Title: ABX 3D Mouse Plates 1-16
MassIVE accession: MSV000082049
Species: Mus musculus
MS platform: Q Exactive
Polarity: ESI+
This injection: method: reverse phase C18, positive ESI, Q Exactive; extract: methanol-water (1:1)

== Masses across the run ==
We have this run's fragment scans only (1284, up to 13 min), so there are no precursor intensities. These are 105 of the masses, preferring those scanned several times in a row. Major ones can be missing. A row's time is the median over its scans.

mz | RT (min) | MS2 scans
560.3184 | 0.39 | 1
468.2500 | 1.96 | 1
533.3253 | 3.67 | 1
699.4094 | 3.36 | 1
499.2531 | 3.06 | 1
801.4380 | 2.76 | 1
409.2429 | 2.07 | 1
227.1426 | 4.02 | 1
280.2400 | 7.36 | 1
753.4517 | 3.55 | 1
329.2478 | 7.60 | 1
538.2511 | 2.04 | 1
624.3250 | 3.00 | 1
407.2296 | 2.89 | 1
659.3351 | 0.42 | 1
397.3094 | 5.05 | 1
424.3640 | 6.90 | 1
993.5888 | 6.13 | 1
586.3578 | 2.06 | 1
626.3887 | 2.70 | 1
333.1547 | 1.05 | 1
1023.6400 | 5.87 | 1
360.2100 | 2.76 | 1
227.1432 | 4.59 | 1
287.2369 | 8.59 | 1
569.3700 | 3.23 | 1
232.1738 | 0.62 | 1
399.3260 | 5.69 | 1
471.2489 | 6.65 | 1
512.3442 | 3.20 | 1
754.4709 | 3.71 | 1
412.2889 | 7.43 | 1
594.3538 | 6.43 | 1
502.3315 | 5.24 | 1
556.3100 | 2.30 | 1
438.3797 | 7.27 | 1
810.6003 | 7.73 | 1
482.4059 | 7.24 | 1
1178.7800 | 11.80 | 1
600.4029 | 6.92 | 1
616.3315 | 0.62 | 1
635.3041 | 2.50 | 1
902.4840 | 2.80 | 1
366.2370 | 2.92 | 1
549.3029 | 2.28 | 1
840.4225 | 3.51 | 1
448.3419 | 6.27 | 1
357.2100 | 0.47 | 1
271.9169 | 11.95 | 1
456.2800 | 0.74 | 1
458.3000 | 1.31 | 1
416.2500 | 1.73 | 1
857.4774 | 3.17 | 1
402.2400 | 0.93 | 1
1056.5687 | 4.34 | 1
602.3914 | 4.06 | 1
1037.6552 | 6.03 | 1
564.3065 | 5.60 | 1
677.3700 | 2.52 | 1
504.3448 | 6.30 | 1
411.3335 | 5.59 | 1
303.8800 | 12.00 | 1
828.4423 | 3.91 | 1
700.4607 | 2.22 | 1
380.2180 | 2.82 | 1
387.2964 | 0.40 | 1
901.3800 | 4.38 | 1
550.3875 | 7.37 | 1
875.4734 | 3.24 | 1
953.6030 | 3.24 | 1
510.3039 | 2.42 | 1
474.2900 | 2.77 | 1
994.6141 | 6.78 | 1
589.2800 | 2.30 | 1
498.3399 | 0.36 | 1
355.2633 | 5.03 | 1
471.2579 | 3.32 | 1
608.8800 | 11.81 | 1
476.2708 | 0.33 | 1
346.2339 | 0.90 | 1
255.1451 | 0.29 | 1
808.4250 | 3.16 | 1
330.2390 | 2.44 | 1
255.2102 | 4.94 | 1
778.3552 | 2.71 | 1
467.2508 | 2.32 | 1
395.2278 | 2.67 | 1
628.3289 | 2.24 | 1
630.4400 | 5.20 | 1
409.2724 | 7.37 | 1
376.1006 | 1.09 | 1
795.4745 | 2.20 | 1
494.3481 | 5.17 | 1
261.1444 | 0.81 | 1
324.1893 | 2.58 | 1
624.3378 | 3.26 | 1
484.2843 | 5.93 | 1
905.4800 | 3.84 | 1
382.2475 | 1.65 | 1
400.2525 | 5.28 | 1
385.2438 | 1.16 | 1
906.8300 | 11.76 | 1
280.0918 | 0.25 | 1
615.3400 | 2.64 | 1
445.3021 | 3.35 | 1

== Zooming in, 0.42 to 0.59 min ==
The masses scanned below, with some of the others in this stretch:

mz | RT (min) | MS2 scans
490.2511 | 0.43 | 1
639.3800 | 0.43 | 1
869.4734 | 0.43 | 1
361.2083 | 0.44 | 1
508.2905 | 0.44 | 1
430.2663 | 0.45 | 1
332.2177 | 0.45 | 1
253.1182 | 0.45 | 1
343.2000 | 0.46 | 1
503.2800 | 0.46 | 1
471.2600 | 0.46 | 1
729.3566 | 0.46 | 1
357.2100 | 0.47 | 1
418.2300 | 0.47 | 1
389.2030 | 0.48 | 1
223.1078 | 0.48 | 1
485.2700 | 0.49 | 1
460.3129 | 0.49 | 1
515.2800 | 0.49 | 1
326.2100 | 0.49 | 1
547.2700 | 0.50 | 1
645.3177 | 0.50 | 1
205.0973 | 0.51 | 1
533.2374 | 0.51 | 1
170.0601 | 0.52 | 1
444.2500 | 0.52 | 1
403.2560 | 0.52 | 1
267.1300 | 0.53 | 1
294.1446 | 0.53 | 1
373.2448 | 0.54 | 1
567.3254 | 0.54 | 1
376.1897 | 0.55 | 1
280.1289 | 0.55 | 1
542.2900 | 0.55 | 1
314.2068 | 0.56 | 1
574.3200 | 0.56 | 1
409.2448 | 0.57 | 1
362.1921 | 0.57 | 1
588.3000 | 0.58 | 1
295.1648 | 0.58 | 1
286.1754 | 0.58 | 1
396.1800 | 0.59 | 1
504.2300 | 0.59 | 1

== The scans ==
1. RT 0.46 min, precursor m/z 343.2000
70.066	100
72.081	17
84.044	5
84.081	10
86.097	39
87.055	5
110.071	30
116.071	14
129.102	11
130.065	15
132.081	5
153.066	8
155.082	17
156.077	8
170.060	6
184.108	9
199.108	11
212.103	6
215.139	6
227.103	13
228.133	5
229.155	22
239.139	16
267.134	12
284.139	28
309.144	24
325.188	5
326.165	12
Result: Fragments with one fitting formula: 155.082 C7H11N2O2+, 110.071 C5H8N3+, 86.097 C5H12N+, 72.081 C4H10N+, 70.066 C4H8N+. Often a marker: 110.071 (histidine immonium), 86.097 (leucine or isoleucine immonium), 70.066 (proline immonium); isomers are possible. No formula scored well. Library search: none.

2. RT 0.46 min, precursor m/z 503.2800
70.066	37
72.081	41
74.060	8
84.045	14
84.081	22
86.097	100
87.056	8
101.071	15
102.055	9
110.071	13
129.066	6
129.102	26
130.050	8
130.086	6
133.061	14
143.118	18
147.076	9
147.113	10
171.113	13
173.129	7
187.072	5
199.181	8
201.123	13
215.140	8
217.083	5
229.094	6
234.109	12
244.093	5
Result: Best ion formula, uncertain: C21H39N6O8+. Another ion of the same compound would help confirm this.

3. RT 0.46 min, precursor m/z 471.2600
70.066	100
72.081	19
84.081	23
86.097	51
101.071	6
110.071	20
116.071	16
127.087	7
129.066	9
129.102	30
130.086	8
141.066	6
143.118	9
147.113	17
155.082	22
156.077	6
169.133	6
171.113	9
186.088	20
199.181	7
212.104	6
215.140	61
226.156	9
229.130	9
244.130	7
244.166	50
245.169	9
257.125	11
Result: Fragments with one fitting formula: 155.082 C7H11N2O2+, 110.071 C5H8N3+, 86.097 C5H12N+, 84.081 C5H10N+, 70.066 C4H8N+. Often a marker: 110.071 (histidine immonium), 86.097 (leucine or isoleucine immonium), 84.081 (lysine or pipecolate immonium); isomers are possible. Tentative formulas, best first: C25H35N4O5+, score 0.20. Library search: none.

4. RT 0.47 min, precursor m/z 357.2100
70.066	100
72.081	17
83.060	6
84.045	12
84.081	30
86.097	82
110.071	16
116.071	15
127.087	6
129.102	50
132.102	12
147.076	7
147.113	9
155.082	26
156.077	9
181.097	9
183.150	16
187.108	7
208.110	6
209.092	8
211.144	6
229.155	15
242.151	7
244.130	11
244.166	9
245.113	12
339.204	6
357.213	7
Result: Fragments with one fitting formula: 155.082 C7H11N2O2+, 86.097 C5H12N+, 84.081 C5H10N+, 72.081 C4H10N+, 70.066 C4H8N+. Often a marker: 86.097 (leucine or isoleucine immonium), 84.081 (lysine or pipecolate immonium), 70.066 (proline immonium); isomers are possible. No formula scored well. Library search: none.

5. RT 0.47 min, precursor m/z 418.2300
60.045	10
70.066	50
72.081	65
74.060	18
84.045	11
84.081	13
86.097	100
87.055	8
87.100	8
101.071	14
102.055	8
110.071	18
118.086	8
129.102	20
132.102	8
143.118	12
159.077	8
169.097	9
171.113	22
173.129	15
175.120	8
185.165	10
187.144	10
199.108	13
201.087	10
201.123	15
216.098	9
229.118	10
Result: Best ion formula, uncertain: C17H32N5O7+. This scan alone may not settle the call.

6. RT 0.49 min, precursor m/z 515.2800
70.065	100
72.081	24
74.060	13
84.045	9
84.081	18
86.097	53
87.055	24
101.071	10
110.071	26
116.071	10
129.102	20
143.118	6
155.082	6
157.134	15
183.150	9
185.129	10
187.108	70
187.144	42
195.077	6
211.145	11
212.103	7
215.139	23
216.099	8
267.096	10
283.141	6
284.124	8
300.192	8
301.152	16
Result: Best ion formula, uncertain: C22H39N6O8+. This scan alone may not settle the call.

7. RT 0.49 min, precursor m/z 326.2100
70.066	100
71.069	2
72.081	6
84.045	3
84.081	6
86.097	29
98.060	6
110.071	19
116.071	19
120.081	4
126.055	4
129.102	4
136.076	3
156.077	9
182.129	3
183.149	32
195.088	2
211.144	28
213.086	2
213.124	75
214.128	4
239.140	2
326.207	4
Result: Fragment formulas: 213.124 C10H17N2O3+, 183.149 C10H19N2O+, 70.066 C4H8N+. Likely formula C16H27N3O4 ([M+H]+, ion C16H28N3O4+).
Structure candidates for C16H27N3O4 [M+H]+, most likely first: Ile-Pro-Pro, CCC(C)C(N)C(=O)N1CCCC1C(=O)N1CCCC1C(=O)O, p=11%; Leu-Pro-Pro, CC(C)CC(N)C(=O)N1CCCC1C(=O)N1CCCC1C(=O)O, p=9%; something else, p=80%

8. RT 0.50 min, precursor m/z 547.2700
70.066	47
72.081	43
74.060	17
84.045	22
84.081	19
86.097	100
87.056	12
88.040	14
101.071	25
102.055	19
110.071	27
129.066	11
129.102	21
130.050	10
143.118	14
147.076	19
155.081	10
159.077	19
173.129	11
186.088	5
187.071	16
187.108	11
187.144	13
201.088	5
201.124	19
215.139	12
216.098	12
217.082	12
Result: Best ion formula, uncertain: C22H39N6O10+. This scan alone may not settle the call.

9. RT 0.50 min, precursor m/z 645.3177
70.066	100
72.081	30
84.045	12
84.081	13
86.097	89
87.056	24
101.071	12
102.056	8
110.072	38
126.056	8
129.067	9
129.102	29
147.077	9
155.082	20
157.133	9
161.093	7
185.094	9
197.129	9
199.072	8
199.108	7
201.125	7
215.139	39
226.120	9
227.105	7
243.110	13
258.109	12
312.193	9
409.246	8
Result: Likely formula C26H44N8O11 ([M+H]+, ion C26H45N8O11+). This scan alone may not settle the call.

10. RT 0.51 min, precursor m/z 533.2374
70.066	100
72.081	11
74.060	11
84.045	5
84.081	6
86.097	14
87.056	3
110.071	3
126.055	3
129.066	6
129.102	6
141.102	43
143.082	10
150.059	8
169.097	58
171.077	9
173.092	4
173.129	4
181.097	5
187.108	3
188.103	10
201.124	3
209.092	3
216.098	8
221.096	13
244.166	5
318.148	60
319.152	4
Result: Fragments: 318.148 C13H24N3O4S+, 169.097 C8H13N2O2+, 70.066 C4H8N+. Likely formula C21H36N6O8S ([M+H]+, ion C21H37N6O8S+).
Structure candidates for C21H36N6O8S [M+H]+, most likely first: CSCCC(NC(=O)C(C)NC(=O)C1CCCN1C(=O)C(NC(=O)C(N)CC(N)=O)C(C)O)C(=O)O (in silico), p=11%; something else, p=89%

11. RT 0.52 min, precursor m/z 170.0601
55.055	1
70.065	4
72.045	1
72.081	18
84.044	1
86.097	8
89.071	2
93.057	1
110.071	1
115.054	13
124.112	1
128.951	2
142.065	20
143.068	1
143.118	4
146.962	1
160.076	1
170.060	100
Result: Mass differences fit CO to 142.065. The ion is C11H8NO+.

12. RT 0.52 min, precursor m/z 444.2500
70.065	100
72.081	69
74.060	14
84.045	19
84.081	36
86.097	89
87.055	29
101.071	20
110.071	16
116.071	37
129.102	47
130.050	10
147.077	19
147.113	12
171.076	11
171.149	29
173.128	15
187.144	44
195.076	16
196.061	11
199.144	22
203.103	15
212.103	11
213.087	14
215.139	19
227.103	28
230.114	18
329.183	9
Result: Tentative formulas, best first: C24H34N3O5+, score 0.70. If right, neutral C24H33N3O5, [M+H]+. Assuming C24H34N3O5+: peaks explained: 187.144 C9H19N2O2+, 86.097 C5H12N+, 72.081 C4H10N+, 70.065 C4H8N+. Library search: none.

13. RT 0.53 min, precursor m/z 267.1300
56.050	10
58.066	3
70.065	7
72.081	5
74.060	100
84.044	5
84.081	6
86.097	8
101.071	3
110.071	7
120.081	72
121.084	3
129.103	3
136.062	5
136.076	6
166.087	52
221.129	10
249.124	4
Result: Fragments with one fitting formula: 86.097 C5H12N+, 84.081 C5H10N+, 74.060 C3H8NO+, 70.065 C4H8N+, 56.050 C3H6N+. No formula scored well. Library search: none.

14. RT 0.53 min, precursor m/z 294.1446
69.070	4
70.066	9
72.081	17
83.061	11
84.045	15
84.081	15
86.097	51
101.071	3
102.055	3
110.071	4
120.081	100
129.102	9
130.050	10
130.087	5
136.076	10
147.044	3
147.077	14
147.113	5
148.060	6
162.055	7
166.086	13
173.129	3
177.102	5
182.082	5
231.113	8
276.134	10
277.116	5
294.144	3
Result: Mass differences fit H2O to 276.134. Fragments: 120.081 C8H10N+, 86.097 C5H12N+, 72.081 C4H10N+. [M+H]+ of C14H19N3O4; a weak lead is Gln-Phe, NC(=O)CCC(N)C(=O)NC(Cc1ccccc1)C(=O)O or something close to it.
Structure candidates for C14H19N3O4 [M+H]+, most likely first: Gln-Phe, NC(=O)CCC(N)C(=O)NC(Cc1ccccc1)C(=O)O, p=42%; Phe-Gln, NC(=O)CCC(NC(=O)C(N)Cc1ccccc1)C(=O)O, p=3%; something else, p=55%

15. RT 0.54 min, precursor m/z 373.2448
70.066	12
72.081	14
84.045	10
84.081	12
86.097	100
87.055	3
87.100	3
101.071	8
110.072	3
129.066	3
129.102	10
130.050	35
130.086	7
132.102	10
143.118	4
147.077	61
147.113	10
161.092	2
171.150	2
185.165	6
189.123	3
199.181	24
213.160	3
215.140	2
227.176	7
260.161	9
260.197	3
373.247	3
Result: [M+H]+ of C17H32N4O5; a weak lead is Ile-Ile-Gln, CCC(C)C(N)C(=O)NC(C(=O)NC(CCC(N)=O)C(=O)O)C(C)CC or something close to it.
Structure candidates for C17H32N4O5 [M+H]+, most likely first: Ile-Ile-Gln, CCC(C)C(N)C(=O)NC(C(=O)NC(CCC(N)=O)C(=O)O)C(C)CC, p=12%; Ile-Leu-Gln, CCC(C)C(N)C(=O)NC(CC(C)C)C(=O)NC(CCC(N)=O)C(=O)O, p=4%; Leu-Leu-Gln, CC(C)CC(N)C(=O)NC(CC(C)C)C(=O)NC(CCC(N)=O)C(=O)O, p=3%; something else, p=81%

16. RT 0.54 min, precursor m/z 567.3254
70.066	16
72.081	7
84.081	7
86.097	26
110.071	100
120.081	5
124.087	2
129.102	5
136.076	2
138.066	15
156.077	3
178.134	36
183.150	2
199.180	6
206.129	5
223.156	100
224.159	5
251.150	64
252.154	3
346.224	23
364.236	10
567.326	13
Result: Best ion formula, uncertain: C25H43N8O7+. Another ion of the same compound would help confirm this.

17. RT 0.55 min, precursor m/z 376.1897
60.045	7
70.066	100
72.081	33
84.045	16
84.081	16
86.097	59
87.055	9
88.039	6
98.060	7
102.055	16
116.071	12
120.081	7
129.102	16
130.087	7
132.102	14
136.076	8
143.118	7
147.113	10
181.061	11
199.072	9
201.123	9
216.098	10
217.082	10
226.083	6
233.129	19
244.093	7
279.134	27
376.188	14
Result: Fragments with one fitting formula: 102.055 C4H8NO2+, 86.097 C5H12N+, 84.045 C4H6NO+, 72.081 C4H10N+, 70.066 C4H8N+. Often a marker: 86.097 (leucine or isoleucine immonium), 84.045 (glutamate or glutamine fragment), 70.066 (proline immonium); isomers are possible. Tentative formulas, best first: C16H30N3O5S+, score 0.43. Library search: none.

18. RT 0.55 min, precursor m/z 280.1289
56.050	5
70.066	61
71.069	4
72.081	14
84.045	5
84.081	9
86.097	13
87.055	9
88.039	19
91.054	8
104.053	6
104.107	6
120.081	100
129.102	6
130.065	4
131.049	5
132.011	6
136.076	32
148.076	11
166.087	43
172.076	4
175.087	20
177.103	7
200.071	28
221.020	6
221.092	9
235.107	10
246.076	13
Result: [M+H]+ of C13H17N3O4; a weak lead is asparaginyl-phenylalanine, NC(=O)CC(N)C(=O)NC(Cc1ccccc1)C(=O)O or something close to it. Likely class: Carboxylic acids and derivatives.

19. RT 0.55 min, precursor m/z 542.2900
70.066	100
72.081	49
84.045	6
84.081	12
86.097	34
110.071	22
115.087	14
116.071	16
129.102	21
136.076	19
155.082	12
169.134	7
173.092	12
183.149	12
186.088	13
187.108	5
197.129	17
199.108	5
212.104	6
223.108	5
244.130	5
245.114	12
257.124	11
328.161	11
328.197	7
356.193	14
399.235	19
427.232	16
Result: Fragments with one fitting formula: 136.076 C8H10NO+, 110.071 C5H8N3+, 86.097 C5H12N+, 72.081 C4H10N+, 70.066 C4H8N+. Often a marker: 136.076 (tyrosine immonium), 110.071 (histidine immonium), 86.097 (leucine or isoleucine immonium); isomers are possible. No formula scored well. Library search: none.

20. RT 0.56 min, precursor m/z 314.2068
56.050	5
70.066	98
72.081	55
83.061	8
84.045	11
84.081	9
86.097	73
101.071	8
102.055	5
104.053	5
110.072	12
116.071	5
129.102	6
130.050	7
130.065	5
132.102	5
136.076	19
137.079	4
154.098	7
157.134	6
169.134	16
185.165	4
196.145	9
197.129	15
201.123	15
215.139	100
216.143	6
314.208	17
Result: Fragments: 215.139 C10H19N2O3+, 169.134 C9H17N2O+, 136.076 C8H10NO+, 86.097 C5H12N+, 72.081 C4H10N+, 70.066 C4H8N+. Likely formula C15H27N3O4 ([M+H]+, ion C15H28N3O4+).

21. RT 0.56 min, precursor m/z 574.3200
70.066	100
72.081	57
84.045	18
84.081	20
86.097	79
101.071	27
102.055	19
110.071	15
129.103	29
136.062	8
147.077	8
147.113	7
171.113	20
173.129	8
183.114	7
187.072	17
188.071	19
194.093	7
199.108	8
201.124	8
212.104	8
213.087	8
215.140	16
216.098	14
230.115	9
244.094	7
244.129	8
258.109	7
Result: Fragments with one fitting formula: 101.071 C4H9N2O+, 86.097 C5H12N+, 84.081 C5H10N+, 72.081 C4H10N+, 70.066 C4H8N+. Often a marker: 86.097 (leucine or isoleucine immonium), 84.081 (lysine or pipecolate immonium), 70.066 (proline immonium); isomers are possible. No formula scored well. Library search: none.

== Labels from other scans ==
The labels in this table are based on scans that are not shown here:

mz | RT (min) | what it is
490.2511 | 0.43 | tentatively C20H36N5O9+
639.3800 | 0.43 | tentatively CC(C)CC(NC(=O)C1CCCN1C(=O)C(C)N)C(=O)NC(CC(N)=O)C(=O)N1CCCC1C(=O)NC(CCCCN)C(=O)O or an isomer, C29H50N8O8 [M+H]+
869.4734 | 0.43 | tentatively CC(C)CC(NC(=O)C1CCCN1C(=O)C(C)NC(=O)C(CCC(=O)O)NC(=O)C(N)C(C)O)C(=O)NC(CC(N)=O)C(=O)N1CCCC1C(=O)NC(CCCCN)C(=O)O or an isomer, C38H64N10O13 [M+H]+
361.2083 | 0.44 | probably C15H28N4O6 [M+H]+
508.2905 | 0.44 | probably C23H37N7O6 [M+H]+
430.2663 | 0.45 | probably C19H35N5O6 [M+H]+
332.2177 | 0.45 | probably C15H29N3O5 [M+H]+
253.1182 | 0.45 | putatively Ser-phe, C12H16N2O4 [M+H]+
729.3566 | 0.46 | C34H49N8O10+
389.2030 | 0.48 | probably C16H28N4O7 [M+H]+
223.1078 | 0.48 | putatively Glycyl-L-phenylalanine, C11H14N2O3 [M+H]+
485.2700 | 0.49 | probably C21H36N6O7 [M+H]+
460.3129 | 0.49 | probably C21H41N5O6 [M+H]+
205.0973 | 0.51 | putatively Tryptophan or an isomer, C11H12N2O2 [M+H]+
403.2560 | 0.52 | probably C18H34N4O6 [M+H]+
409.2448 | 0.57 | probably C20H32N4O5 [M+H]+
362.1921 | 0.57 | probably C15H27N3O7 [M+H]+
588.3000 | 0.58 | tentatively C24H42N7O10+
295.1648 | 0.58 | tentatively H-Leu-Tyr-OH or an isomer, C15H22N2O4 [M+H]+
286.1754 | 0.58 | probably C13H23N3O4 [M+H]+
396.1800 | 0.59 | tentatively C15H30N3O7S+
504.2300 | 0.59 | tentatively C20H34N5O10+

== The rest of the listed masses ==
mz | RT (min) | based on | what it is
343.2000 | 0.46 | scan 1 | no label
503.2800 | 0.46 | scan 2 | tentatively C21H39N6O8+
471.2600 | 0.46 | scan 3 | no label
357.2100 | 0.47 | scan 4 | no label
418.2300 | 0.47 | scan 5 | tentatively C17H32N5O7+
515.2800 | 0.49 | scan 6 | tentatively C22H39N6O8+
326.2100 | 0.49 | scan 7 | probably C16H27N3O4 [M+H]+
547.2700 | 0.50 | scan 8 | tentatively C22H39N6O10+
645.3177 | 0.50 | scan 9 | probably C26H44N8O11 [M+H]+
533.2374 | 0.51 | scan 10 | probably C21H36N6O8S [M+H]+
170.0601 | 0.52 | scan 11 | probably C11H8NO+
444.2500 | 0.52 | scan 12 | no label
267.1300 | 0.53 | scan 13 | no label
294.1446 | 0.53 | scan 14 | tentatively Gln-Phe or an isomer, C14H19N3O4 [M+H]+
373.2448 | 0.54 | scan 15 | tentatively Ile-Ile-Gln or an isomer, C17H32N4O5 [M+H]+
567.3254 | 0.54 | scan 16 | tentatively C25H43N8O7+
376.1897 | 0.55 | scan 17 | no label
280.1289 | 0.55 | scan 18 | tentatively asparaginyl-phenylalanine or an isomer, C13H17N3O4 [M+H]+
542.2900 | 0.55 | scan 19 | no label
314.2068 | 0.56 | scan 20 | probably C15H27N3O4 [M+H]+
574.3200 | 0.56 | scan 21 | no label